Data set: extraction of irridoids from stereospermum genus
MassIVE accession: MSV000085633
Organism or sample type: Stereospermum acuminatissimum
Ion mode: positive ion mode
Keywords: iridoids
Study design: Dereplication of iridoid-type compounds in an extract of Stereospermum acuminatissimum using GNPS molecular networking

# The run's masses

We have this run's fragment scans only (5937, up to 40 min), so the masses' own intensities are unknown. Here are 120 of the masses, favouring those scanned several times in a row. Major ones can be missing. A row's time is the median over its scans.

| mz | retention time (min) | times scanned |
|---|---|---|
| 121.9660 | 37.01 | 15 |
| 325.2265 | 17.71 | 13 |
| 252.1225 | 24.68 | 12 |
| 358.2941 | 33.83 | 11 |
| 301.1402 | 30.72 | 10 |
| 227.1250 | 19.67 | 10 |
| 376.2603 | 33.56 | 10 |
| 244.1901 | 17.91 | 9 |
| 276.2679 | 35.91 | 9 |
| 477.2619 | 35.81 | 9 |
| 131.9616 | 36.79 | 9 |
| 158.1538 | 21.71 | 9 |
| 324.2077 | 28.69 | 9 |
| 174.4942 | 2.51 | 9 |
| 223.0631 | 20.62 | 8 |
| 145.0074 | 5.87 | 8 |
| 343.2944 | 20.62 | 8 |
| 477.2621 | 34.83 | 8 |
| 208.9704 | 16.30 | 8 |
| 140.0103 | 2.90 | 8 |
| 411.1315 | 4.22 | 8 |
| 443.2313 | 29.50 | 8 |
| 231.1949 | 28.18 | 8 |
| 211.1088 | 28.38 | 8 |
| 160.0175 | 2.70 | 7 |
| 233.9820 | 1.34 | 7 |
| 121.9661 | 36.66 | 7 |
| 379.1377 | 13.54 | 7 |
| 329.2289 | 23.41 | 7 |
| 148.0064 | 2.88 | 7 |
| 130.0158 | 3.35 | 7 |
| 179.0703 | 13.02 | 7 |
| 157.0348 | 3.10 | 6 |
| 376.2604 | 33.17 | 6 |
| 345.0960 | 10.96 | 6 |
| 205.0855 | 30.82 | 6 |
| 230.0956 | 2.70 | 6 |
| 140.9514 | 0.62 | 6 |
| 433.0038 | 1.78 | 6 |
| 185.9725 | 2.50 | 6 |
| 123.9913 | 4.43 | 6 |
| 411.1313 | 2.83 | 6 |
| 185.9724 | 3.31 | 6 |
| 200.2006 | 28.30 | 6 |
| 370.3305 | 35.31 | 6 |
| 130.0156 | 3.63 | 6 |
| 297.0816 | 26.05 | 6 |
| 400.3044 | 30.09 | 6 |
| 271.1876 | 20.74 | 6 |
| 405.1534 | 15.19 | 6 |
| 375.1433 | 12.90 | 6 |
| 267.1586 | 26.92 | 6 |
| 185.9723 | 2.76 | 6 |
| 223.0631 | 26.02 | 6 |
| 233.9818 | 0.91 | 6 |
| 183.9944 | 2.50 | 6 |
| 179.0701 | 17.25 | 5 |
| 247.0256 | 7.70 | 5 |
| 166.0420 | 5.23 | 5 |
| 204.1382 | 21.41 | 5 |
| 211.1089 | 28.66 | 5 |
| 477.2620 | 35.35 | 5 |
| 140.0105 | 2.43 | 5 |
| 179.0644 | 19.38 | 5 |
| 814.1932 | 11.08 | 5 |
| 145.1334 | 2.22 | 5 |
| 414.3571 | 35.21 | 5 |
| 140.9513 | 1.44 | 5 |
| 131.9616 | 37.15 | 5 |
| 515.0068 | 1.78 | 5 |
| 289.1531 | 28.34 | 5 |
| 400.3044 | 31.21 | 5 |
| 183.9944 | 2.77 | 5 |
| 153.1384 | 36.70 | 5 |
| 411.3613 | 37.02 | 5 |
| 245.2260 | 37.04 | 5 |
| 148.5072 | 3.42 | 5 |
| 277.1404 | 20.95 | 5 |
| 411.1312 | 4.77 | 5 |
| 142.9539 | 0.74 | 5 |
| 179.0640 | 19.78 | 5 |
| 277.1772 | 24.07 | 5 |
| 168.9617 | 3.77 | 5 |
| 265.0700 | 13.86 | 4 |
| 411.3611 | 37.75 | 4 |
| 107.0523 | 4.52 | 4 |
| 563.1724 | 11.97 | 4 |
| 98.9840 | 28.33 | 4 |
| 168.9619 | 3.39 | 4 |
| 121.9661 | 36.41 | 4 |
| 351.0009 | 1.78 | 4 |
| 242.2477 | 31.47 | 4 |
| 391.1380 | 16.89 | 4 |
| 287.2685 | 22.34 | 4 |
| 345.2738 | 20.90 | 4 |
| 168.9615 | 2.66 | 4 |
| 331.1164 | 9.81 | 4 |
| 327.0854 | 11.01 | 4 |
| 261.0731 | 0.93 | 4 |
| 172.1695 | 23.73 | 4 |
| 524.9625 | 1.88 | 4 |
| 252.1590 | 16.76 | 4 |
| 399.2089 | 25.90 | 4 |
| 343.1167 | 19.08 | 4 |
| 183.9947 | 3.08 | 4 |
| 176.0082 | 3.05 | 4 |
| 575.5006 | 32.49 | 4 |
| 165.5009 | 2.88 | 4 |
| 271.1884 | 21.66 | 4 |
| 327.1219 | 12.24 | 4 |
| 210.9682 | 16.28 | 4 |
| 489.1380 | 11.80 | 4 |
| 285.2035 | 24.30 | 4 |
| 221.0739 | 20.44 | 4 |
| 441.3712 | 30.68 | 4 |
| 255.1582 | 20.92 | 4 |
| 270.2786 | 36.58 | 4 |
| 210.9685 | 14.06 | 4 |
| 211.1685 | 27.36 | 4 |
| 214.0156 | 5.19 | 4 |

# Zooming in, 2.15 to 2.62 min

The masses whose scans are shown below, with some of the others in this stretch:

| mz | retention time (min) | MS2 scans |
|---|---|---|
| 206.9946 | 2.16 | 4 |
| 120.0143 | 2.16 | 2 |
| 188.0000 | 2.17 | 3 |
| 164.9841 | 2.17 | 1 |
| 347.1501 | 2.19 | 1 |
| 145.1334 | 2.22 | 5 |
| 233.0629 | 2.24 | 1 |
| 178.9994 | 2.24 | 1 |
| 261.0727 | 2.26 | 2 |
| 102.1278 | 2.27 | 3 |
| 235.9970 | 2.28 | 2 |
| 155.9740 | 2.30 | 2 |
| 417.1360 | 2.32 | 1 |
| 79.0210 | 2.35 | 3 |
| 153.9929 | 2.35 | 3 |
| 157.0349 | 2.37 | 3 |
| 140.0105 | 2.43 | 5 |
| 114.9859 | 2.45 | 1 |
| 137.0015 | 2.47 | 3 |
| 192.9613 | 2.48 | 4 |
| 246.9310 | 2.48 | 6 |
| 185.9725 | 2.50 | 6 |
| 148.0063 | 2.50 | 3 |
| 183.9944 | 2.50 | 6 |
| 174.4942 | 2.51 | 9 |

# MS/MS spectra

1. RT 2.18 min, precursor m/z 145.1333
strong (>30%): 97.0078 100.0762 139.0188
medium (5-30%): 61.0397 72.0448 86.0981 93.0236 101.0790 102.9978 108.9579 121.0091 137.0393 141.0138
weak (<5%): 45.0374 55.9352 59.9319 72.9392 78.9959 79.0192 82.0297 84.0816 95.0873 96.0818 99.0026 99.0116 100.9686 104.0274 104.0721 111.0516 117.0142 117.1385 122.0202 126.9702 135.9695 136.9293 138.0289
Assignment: Ion formula probably C7H17N2O+. The call may need more than this one scan. Much of the strong signal is not assigned to this ion.

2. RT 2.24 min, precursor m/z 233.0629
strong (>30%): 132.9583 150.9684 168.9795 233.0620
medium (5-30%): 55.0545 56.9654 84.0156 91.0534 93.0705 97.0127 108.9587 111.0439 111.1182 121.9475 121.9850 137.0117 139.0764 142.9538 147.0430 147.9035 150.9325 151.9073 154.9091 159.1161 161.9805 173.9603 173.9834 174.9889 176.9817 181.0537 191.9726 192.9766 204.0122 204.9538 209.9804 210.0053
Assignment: By mass alone: 93.0705 C7H9+, 55.0545 C4H7+.

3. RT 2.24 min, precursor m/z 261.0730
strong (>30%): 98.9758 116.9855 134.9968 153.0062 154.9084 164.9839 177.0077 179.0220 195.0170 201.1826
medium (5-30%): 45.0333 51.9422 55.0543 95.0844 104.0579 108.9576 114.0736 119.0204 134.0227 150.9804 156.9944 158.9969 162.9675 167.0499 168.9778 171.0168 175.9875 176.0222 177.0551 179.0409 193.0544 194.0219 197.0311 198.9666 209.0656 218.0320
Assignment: By mass alone: 55.0543 C4H7+, 45.0333 C2H5O+.

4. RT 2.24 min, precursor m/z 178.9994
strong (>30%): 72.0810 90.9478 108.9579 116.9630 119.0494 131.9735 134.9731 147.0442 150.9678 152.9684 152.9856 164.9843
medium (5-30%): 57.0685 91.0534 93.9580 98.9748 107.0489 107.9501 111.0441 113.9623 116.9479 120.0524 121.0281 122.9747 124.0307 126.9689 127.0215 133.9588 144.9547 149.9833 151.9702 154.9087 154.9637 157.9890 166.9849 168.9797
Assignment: Likely inorganic or metal-containing ion.

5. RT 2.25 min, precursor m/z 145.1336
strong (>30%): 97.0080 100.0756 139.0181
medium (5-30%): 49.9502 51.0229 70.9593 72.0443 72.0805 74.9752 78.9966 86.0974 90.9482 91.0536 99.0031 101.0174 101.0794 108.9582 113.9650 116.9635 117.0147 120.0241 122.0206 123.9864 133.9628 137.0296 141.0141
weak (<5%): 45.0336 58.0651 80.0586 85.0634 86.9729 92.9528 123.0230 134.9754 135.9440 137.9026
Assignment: Mass differences fit C2H7N to 100.0756. By mass alone: 100.0756 C5H10NO+, 72.0805 C4H10N+, 72.0443 C3H6NO+.

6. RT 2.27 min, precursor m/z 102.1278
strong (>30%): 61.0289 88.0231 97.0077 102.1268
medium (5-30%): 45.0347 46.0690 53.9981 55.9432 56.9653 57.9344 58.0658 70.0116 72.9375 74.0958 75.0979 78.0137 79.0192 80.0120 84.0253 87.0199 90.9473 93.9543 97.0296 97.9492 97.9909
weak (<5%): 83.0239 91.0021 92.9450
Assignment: Ion formula probably C6H16N+. Much of the strong signal is not assigned to this ion.

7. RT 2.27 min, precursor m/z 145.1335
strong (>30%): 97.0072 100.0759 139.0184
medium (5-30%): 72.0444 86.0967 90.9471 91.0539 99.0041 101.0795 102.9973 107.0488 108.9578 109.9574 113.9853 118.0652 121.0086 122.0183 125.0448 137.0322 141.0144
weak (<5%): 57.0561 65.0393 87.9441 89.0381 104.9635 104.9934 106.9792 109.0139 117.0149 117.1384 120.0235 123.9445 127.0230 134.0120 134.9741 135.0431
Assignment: Mass differences fit C2H7N to 100.0759. By mass alone: 100.0759 C5H10NO+, 86.0967 C5H12N+, 72.0444 C3H6NO+.

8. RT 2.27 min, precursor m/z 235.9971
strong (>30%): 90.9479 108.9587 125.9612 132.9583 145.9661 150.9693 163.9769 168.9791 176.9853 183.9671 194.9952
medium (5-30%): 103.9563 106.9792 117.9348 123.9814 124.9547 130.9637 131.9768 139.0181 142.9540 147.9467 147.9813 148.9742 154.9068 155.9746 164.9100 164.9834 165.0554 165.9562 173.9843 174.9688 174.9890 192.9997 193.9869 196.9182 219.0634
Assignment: Likely inorganic or metal-containing ion.

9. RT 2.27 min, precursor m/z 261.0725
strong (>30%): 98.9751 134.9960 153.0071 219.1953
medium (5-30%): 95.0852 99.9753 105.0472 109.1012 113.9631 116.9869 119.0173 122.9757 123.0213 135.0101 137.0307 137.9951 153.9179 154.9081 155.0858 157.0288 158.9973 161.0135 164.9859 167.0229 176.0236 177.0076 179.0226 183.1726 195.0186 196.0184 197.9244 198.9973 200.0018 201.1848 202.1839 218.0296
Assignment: By mass alone: 109.1012 C8H13+, 95.0852 C7H11+.

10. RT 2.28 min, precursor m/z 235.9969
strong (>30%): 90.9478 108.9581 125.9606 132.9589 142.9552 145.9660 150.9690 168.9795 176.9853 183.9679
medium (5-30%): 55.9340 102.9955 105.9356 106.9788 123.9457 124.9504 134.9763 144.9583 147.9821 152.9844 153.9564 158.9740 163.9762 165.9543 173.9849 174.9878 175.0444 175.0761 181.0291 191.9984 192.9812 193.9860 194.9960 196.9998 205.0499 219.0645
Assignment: Likely inorganic or metal-containing ion.

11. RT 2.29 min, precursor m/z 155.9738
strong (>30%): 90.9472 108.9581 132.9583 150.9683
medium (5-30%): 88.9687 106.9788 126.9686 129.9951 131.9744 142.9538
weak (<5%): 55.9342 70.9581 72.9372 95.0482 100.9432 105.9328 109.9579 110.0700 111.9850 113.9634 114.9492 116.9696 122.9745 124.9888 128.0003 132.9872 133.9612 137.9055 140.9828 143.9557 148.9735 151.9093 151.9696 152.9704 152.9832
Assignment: Likely inorganic or metal-containing ion.

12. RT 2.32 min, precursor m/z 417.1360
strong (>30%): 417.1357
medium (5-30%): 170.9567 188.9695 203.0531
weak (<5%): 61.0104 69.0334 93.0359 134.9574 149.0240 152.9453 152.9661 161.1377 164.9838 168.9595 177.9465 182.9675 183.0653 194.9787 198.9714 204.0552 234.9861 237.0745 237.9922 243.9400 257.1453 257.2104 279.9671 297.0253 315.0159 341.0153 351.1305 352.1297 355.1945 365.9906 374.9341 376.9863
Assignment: Mass differences fit C6H12O6 to 237.0745. By mass alone: 69.0334 C4H5O+.

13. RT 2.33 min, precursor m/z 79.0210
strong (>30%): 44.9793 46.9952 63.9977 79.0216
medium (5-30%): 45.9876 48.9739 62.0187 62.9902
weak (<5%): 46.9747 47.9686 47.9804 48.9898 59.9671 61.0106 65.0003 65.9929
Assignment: The ion is C2H7OS+. Class: Sulfoxides.
Annotated peaks: 44.9793 CHS+; 46.9952 CH3S+ (CH4O lost); 48.9739 HOS+ (C2H6 lost); 61.0106 C2H5S+ (H2O lost); 62.9902 CH3OS+ (CH4 lost); 79.0216 C2H7OS+ precursor

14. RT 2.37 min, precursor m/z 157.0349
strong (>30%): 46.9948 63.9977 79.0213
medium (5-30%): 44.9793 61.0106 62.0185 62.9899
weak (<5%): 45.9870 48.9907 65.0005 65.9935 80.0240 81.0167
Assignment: Ion formula probably C4H13O2S2+.
Annotated peaks: 44.9793 CHS+; 46.9948 CH3S+; 61.0106 C2H5S+; 62.9899 CH3OS+; 79.0213 C2H7OS+ (C2H6OS lost)

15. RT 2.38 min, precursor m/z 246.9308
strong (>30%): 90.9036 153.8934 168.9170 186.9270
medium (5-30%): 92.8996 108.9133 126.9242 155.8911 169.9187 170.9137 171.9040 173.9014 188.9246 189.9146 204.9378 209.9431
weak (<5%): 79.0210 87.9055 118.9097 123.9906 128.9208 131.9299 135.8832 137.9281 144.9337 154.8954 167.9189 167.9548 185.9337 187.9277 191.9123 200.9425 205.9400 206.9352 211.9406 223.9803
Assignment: Likely inorganic or metal-containing ion.

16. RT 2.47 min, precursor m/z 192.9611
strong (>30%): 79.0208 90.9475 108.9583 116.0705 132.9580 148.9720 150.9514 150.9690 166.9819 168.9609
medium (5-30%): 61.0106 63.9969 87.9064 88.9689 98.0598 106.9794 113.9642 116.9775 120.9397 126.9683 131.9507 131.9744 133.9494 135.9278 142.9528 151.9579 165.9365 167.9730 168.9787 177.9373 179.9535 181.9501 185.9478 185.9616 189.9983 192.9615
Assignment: Likely inorganic or metal-containing ion.

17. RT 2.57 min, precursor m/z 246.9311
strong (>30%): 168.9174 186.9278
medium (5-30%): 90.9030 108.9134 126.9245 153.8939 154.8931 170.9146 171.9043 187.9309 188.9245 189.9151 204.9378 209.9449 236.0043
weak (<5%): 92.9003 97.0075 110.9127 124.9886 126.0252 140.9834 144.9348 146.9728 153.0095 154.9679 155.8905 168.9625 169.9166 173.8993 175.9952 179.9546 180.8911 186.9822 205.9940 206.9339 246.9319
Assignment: Likely inorganic or metal-containing ion.

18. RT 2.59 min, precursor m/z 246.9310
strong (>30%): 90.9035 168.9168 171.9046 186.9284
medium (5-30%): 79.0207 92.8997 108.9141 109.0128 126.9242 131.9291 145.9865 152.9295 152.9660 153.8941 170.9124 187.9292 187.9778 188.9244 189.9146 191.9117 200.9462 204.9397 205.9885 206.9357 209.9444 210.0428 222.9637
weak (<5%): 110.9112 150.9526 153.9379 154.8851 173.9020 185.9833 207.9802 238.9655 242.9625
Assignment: Likely inorganic or metal-containing ion.

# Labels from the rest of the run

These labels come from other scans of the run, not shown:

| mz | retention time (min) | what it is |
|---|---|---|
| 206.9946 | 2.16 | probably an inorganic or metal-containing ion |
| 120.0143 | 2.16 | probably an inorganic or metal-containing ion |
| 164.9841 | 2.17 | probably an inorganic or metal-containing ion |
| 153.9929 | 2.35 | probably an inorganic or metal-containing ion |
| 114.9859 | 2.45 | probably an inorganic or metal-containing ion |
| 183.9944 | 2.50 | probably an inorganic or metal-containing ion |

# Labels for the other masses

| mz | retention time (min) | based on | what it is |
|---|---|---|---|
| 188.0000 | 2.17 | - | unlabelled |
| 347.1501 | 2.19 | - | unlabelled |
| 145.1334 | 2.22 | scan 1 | tentatively C7H17N2O+ (the spectrum may be mixed) |
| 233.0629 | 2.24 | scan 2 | unlabelled |
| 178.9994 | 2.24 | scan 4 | probably an inorganic or metal-containing ion |
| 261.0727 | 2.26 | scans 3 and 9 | unlabelled |
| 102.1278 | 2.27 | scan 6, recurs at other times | tentatively C6H16N+ (the spectrum may be mixed) (perhaps background, or a peak's tail) |
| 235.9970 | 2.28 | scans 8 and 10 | probably an inorganic or metal-containing ion |
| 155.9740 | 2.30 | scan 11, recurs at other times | probably an inorganic or metal-containing ion (perhaps background, or a peak's tail) |
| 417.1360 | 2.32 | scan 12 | unlabelled |
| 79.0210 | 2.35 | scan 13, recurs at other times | C2H7OS+ (perhaps background, or a peak's tail) |
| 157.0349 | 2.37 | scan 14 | tentatively C4H13O2S2+ |
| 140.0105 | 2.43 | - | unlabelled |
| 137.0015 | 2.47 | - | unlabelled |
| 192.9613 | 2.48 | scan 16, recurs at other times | probably an inorganic or metal-containing ion (perhaps background, or a peak's tail) |
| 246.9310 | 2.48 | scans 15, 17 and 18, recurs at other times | probably an inorganic or metal-containing ion (perhaps background, or a peak's tail) |
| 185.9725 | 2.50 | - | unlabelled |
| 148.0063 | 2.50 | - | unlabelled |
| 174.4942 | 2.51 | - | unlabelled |